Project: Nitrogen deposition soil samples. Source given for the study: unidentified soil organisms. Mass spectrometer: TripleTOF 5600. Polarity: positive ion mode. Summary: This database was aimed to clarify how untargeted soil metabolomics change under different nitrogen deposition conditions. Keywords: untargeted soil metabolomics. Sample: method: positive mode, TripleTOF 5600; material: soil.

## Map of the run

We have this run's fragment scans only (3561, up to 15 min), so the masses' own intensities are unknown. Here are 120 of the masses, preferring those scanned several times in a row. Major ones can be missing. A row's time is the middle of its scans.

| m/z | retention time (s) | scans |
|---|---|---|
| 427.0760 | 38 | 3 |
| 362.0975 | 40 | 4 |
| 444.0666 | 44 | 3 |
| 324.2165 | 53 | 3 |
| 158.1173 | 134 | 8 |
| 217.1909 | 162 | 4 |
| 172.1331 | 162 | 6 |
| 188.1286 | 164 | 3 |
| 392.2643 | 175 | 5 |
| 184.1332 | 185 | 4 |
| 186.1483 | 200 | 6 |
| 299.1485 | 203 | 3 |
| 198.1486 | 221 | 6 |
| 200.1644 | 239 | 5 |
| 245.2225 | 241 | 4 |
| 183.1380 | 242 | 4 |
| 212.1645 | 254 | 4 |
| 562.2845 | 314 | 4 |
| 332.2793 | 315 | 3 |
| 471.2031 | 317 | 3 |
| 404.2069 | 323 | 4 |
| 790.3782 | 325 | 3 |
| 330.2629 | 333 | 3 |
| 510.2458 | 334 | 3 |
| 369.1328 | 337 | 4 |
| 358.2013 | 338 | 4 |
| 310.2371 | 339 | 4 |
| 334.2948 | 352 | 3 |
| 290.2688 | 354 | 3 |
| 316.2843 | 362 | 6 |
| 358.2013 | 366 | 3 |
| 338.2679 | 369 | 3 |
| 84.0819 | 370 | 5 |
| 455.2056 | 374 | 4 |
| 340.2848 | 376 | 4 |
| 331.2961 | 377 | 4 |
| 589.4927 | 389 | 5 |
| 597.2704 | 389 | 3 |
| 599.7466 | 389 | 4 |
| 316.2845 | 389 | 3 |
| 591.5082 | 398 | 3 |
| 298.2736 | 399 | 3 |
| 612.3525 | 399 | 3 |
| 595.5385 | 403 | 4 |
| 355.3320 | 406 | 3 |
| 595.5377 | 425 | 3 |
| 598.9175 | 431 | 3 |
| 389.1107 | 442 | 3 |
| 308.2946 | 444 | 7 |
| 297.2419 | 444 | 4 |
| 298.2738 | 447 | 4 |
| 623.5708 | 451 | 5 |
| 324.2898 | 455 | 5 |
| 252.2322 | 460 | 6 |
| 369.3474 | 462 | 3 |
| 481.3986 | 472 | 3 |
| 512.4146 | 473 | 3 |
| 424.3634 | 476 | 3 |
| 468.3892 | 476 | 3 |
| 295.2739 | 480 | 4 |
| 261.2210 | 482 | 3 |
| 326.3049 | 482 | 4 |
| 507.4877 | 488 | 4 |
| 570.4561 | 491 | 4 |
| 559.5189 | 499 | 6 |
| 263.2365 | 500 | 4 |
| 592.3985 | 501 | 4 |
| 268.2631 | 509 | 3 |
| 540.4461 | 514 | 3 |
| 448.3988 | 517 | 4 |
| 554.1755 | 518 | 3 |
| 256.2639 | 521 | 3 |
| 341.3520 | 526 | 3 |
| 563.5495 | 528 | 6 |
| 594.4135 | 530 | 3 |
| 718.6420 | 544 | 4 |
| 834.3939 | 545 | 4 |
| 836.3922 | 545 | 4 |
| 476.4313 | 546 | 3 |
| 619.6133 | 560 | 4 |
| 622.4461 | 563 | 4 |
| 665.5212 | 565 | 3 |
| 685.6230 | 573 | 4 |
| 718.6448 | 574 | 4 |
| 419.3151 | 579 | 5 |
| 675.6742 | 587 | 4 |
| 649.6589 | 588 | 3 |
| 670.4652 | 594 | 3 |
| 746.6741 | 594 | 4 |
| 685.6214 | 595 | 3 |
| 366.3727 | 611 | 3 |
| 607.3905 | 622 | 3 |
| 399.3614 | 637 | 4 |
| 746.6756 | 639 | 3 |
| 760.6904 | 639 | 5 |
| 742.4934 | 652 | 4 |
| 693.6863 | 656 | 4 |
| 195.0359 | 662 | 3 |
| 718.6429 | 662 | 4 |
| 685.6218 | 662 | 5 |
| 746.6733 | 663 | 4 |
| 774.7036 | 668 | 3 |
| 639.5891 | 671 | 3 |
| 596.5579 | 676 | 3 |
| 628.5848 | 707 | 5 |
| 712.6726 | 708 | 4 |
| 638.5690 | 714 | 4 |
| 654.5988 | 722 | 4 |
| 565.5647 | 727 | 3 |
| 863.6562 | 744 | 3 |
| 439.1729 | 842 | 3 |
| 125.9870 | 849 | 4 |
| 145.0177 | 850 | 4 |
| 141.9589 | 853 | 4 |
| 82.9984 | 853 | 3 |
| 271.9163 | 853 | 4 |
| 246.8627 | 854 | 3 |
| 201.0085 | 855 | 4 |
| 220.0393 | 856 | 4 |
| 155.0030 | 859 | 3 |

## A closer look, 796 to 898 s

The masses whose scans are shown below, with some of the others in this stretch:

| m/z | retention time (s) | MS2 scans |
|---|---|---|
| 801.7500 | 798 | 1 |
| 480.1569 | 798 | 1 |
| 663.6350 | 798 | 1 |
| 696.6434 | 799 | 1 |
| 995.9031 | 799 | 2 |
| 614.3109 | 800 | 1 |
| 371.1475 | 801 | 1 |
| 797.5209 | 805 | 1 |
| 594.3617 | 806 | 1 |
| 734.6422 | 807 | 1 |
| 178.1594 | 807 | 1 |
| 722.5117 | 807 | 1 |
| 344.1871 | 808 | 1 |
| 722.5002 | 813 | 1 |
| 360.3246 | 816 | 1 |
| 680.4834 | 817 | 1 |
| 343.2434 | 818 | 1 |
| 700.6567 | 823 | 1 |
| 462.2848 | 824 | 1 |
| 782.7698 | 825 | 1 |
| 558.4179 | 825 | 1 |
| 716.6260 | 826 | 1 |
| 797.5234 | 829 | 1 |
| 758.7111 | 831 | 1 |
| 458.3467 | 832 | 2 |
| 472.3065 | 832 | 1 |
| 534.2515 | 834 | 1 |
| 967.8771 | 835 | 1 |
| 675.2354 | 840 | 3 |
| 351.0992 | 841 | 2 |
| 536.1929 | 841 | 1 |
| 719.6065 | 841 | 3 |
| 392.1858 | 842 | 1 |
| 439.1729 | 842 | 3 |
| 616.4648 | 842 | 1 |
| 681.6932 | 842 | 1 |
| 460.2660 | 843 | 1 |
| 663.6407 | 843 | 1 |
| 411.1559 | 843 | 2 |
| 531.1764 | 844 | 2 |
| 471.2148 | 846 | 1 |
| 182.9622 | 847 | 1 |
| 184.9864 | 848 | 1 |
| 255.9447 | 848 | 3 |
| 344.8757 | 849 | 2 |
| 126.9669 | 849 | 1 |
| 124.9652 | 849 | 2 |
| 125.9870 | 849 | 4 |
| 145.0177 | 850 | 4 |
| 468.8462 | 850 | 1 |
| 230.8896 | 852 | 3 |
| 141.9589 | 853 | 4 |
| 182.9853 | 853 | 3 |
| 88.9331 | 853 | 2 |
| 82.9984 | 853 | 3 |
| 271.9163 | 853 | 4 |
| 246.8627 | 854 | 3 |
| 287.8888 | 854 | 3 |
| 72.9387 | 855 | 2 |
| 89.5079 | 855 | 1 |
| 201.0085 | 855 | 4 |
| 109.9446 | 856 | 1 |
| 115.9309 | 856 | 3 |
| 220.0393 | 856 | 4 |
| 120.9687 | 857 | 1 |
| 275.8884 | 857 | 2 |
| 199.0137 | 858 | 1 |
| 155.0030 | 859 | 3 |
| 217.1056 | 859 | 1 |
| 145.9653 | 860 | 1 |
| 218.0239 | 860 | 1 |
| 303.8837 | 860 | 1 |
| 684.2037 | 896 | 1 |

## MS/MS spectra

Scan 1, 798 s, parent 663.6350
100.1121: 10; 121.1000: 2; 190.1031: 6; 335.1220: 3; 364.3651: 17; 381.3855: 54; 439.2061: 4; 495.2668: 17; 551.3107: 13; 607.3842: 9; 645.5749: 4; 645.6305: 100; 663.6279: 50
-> C42H83N2O3+; most likely C42H82N2O3 as [M+H]+. No structure assigned. Class: Fatty Acyls.
Candidates, with the chance of each:
  CCCCCCC(O)CCCCCCCCCCC(=O)NCCCCCCNC(=O)CCCCCCCCCCC(O)CCCCCC as [M+H-H2O]+, p=6%
  CCCCCCCCC=CCCCCCCCC(=O)NCCCCCCNC(=O)CCCCCCCCCCC(O)CCCCCC as [M+H]+ (in silico), p=6%
  not listed, p=88%
Assigned peaks:
  645.6305 = C42H81N2O2+ (loss of H2O)
  381.3855 = C24H49N2O+
  100.1121 = C6H14N+

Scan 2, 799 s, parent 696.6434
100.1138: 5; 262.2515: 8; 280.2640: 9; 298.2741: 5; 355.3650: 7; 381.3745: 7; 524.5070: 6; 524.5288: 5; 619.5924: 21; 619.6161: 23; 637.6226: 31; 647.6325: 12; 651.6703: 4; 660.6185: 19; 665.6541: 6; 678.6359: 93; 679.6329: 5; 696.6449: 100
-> Probably Cer 43:1;O4, C43H85NO5, as [M+H]+.
Assigned peaks:
  696.6449 = C43H86NO5+ precursor
  678.6359 = C43H84NO4+ (loss of H2O)
  524.5070 = C33H66NO3+
  381.3745 = C25H49O2+
  298.2741 = C18H36NO2+
  280.2640 = C18H34NO+
  262.2515 = C18H32N+
  100.1138 = C6H14N+

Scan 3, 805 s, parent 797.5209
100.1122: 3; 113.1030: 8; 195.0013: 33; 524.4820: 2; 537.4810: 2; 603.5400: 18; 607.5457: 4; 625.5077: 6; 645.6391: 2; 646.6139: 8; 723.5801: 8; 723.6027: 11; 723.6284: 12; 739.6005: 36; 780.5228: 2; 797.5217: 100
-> Ion formula probably C42H79NaO10P+. This scan alone may not settle the call.

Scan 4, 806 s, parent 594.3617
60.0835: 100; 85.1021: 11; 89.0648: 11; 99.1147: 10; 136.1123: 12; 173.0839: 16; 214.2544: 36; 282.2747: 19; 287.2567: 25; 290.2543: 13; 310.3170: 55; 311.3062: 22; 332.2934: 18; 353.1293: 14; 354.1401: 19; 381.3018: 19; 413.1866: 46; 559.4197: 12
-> Low-mass fragments fit 85.1021 C6H13+. Formula: undetermined. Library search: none.

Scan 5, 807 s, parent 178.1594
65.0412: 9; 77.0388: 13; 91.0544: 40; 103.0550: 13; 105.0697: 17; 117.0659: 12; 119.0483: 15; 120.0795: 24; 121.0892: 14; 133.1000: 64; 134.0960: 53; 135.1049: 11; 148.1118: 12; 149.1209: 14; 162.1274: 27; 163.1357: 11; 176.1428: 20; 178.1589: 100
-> C12H20N+; most likely C12H19N as [M+H]+. No structure assigned.
Assigned peaks:
  178.1589 = C12H20N+ precursor
  162.1274 = C11H16N+ (loss of CH4)
  148.1118 = C10H14N+ (loss of C2H6)
  134.0960 = C9H12N+ (loss of C3H8)
  133.1000 = C10H13+ (loss of C2H7N)
  120.0795 = C8H10N+ (loss of C4H10)
  105.0697 = C8H9+ (loss of C4H11N)
  91.0544 = C7H7+ (loss of C5H13N)
  77.0388 = C6H5+

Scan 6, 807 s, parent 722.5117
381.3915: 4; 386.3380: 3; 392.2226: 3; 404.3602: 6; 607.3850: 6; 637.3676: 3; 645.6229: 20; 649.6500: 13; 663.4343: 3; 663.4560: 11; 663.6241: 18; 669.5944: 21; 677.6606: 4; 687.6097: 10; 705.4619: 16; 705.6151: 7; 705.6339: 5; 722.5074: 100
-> Neutral losses: C3H9N to 663.4343. Formula: undetermined. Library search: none.

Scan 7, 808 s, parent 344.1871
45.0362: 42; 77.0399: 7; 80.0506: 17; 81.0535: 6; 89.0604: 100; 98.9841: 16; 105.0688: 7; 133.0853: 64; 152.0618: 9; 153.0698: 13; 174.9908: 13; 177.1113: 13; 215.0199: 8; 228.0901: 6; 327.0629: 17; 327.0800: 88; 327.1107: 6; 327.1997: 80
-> Ion formula probably C20H26NO4+.

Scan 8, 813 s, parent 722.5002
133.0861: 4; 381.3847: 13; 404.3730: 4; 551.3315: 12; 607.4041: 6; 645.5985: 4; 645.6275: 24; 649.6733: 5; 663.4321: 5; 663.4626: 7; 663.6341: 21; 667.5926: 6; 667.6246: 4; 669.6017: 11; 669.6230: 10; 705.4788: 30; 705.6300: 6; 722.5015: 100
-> Neutral losses: NH3 to 705.4788, C3H9N to 663.4321. Formula: undetermined. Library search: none.

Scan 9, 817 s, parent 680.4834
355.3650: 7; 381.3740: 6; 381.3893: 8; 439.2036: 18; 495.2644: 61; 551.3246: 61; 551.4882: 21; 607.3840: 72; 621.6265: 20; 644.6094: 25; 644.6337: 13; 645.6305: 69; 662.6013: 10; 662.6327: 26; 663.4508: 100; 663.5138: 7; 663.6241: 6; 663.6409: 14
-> Ion formula probably C35H68NO11+. What was isolated is the M+2 isotope of that ion.

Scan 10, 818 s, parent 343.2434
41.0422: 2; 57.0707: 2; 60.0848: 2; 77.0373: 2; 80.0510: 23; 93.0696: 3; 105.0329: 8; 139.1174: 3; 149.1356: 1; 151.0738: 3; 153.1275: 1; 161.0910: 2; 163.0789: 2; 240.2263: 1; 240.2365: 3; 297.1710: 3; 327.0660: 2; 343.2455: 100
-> Low-mass fragments fit 80.0510 C5H6N+, 57.0707 C4H9+. Formula: undetermined. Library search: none.

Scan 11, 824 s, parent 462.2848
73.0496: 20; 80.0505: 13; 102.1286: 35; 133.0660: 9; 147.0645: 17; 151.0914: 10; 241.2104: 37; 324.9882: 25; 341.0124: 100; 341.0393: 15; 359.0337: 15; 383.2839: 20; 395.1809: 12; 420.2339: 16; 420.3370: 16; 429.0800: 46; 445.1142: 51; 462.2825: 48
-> Low-mass fragments fit 102.1286 C6H16N+, 80.0505 C5H6N+. Formula: undetermined. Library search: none.

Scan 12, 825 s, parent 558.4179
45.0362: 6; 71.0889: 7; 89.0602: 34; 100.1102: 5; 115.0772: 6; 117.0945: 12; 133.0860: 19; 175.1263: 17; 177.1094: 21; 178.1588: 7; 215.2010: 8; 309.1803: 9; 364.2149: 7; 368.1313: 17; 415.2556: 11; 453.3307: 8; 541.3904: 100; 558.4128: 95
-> Neutral losses: NH3 to 541.3904. Low-mass fragments fit 89.0602 C4H9O2+. Formula: undetermined. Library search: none.

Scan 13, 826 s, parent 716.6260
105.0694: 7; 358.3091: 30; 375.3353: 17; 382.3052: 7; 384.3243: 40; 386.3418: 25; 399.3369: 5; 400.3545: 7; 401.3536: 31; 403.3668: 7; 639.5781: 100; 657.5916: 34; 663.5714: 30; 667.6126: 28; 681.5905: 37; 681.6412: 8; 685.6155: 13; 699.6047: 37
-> Neutral losses: NH3 to 699.6047, H2O + NH3 to 681.5905. Formula: undetermined. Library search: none.

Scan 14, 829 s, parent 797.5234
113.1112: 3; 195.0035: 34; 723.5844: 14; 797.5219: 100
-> Ion formula probably C42H79NaO10P+. This scan alone may not settle the call.

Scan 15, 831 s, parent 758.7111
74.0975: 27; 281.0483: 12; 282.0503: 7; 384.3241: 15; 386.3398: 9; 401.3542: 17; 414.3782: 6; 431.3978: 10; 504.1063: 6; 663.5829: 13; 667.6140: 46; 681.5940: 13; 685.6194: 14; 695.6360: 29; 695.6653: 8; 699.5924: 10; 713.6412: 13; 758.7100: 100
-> Low-mass fragments fit 74.0975 C4H12N+. Formula: undetermined. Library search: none.

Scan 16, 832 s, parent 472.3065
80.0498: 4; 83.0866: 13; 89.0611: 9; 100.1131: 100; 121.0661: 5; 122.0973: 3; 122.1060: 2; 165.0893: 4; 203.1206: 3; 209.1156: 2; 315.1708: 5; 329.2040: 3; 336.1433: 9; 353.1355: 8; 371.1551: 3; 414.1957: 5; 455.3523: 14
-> Low-mass fragments fit 100.1131 C6H14N+, 89.0611 C4H9O2+, 83.0866 C6H11+. Formula: undetermined. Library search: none.

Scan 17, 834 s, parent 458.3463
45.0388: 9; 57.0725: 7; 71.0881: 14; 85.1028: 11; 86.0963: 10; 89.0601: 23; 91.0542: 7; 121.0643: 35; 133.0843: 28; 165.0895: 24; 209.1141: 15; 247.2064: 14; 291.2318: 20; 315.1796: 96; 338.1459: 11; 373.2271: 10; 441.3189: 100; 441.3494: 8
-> Tentatively CCCCCCC(C)(C)c1ccc(OCCOCCOCCOCCOCCO)cc1 or a related isomer (C25H44O6, [M+NH4]+). Class: Benzene and substituted derivatives.
Candidates for C25H44O6 [M+NH4]+, with the chance of each:
  CCCCCCC(C)(C)c1ccc(OCCOCCOCCOCCOCCO)cc1, p=23%
  CCCCCCCCCc1ccc(OCCOCCOCCOCCOCCO)cc1, p=12%
  CCC(C)CCC(CC)c1ccc(OCCOCCOCCOCCOCCO)cc1, p=3%
  not listed, p=62%
Assigned peaks:
  441.3189 = C25H45O6+ (loss of NH3)
  315.1796 = C16H27O6+
  247.2064 = C17H27O+
  165.0895 = C10H13O2+
  121.0643 = C8H9O+
  91.0542 = C7H7+
  85.1028 = C6H13+

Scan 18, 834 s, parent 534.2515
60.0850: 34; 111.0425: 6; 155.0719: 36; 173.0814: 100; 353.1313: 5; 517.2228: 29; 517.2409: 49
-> Neutral losses: NH3 to 517.2228. Candidate ion formulas, none certain: C31H36NO7+ 0.17. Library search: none.

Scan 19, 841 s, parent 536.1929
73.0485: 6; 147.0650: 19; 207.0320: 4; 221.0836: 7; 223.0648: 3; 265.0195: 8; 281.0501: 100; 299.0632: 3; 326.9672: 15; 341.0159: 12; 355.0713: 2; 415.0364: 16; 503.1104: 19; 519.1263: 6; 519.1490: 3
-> Reads as siloxane background ion.

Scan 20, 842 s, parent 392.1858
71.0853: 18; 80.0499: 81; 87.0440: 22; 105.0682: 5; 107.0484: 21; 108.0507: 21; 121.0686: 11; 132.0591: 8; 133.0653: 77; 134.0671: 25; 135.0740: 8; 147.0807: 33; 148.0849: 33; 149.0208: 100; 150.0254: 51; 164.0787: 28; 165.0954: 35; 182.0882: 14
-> Low-mass fragments fit 87.0440 C4H7O2+, 80.0499 C5H6N+, 71.0853 C5H11+. Formula: undetermined. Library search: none.

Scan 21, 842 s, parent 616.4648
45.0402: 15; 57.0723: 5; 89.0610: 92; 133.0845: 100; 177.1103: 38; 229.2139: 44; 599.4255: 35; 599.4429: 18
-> C30H66NO11+; most likely C30H62O11 as [M+NH4]+. No structure assigned. Class: Organooxygen compounds.
Candidates for C30H62O11 [M+NH4]+, with the chance of each:
  CCCCCCCCCCOCCOCCOCCOCCOCCOCCOCCOCCOCCOCCO, p=46%
  CCCCCCCCCCC(O)COCCOCCOCCOCCOCCOCCOCCOCCOCCO, p=5%
  not listed, p=49%
Assigned peaks:
  599.4429 = C30H63O11+ (loss of NH3)
  229.2139 = C14H29O2+
  177.1103 = C8H17O4+
  133.0845 = C6H13O3+
  89.0610 = C4H9O2+

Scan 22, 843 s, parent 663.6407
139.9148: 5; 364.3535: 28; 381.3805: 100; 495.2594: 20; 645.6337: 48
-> C42H83N2O3+; most likely C42H82N2O3 as [M+H]+. No structure assigned. Class: Fatty Acyls.
Candidates, with the chance of each:
  CCCCCCC(O)CCCCCCCCCCC(=O)NCCCCCCNC(=O)CCCCCCCCCCC(O)CCCCCC as [M+H-H2O]+, p=6%
  CCCCCCCCC=CCCCCCCCC(=O)NCCCCCCNC(=O)CCCCCCCCCCC(O)CCCCCC as [M+H]+ (in silico), p=6%
  not listed, p=88%
Assigned peaks:
  645.6337 = C42H81N2O2+ (loss of H2O)
  381.3805 = C24H49N2O+
  364.3535 = C24H46NO+

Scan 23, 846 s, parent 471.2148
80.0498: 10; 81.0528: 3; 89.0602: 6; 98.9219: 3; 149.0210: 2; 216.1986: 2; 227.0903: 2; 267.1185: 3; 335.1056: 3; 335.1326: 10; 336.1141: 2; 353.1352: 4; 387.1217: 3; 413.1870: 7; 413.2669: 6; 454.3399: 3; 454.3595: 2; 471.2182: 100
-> Low-mass fragments fit 89.0602 C4H9O2+, 80.0498 C5H6N+. Formula: undetermined. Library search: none.

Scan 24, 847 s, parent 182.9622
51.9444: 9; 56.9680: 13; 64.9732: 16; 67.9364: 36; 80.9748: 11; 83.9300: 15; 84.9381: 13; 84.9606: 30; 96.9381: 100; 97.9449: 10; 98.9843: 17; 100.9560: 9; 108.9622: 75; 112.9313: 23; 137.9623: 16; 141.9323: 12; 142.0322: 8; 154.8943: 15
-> Reads as inorganic or metal-containing ion.

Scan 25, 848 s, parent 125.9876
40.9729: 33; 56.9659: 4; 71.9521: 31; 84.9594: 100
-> Reads as inorganic or metal-containing ion.

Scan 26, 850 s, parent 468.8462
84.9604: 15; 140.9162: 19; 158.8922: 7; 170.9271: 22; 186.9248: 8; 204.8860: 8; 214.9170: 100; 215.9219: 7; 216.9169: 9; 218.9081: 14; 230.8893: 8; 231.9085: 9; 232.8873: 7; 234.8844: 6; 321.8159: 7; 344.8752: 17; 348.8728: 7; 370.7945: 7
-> Candidate ion formulas, none certain: C7H9BrCl2KN2O10+ 0.57. Top candidate: [M+K]+ of C7H9BrCl2N2O10. Under C7H9BrCl2KN2O10+: fragment formulas: 370.7945 C3H3BrCl2KO9+, 231.9085 C2H3BrNO7+, 204.8860 C4Cl2KO3+, 170.9271 C2H4BrO4+, 84.9604 CH3Cl2+. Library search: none.

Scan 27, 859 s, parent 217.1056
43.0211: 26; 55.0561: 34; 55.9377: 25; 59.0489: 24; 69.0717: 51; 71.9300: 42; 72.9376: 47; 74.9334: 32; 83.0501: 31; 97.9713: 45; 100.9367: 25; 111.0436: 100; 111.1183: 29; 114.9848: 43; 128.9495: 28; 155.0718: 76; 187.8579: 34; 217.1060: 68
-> Ion formula probably C10H17O5+. The call may need more than this one scan. Some main peaks are unassigned, so the spectrum may be mixed.

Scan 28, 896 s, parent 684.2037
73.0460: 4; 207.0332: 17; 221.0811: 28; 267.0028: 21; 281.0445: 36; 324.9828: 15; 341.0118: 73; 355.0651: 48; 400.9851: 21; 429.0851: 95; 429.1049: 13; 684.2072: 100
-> Reads as siloxane background ion.

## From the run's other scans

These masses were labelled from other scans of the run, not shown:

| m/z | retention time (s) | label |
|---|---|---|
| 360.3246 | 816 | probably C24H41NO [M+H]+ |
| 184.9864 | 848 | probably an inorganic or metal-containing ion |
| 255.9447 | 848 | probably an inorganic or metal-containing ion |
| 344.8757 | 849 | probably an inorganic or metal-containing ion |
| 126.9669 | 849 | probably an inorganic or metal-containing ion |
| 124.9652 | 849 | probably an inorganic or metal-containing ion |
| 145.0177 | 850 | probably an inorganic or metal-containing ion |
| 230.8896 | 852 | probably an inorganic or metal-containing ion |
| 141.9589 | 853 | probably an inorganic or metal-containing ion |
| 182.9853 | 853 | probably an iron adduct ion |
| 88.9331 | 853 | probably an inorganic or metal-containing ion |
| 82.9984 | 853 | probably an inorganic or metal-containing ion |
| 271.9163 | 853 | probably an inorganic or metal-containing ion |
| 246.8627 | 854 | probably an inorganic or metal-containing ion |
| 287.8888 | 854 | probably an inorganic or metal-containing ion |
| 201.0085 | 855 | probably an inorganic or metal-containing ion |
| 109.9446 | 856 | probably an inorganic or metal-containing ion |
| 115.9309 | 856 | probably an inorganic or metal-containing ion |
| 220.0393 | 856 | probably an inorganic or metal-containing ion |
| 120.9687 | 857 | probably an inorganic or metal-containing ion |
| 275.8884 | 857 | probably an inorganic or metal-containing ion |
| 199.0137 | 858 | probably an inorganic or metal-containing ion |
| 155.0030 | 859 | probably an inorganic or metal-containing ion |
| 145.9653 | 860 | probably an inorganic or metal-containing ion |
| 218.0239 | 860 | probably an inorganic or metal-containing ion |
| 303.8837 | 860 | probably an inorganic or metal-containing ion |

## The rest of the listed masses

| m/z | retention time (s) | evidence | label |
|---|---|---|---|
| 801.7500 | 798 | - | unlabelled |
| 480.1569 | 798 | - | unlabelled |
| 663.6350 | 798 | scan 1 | probably C42H82N2O3 [M+H]+ |
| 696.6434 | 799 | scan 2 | likely Cer 43:1;O4, C43H85NO5 [M+H]+ |
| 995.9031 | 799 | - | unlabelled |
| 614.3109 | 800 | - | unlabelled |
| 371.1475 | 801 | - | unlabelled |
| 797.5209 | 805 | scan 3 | tentatively C42H79NaO10P+ |
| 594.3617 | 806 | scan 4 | unlabelled |
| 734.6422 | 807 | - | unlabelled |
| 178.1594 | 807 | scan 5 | probably C12H19N [M+H]+ |
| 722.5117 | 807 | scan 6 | unlabelled |
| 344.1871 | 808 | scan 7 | tentatively C20H26NO4+ |
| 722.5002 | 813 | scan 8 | unlabelled |
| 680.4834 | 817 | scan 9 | perhaps an isotope peak of C35H68NO11+ |
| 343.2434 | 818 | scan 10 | unlabelled |
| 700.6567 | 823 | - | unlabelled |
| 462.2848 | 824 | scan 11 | unlabelled |
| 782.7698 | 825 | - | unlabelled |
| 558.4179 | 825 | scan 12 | unlabelled |
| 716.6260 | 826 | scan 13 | unlabelled |
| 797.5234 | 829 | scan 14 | tentatively C42H79NaO10P+ |
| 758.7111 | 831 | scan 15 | unlabelled |
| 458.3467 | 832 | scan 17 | tentatively CCCCCCC(C)(C)c1ccc(OCCOCCOCCOCCOCCO)cc1 or an isomer, C25H44O6 [M+NH4]+, usually a lab contaminant |
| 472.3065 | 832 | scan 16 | unlabelled |
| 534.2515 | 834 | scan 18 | unlabelled |
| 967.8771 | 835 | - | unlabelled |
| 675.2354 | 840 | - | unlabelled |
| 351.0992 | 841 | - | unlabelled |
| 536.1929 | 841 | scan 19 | probably a siloxane background ion |
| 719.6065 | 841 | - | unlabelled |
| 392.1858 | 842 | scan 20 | unlabelled |
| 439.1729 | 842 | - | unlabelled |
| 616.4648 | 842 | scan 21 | probably C30H62O11 [M+NH4]+ |
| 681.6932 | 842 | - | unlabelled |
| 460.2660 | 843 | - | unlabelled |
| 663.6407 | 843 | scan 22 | probably C42H82N2O3 [M+H]+ |
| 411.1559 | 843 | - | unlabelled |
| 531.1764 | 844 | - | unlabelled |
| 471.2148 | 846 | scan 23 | unlabelled |
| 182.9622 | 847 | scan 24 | probably an inorganic or metal-containing ion |
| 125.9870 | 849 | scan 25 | probably an inorganic or metal-containing ion |
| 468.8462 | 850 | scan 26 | unlabelled |
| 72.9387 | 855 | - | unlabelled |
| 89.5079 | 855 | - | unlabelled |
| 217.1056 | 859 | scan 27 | tentatively C10H17O5+ (the spectrum may be mixed) |
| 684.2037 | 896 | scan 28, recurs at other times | probably a siloxane background ion (perhaps background, or a peak's tail) |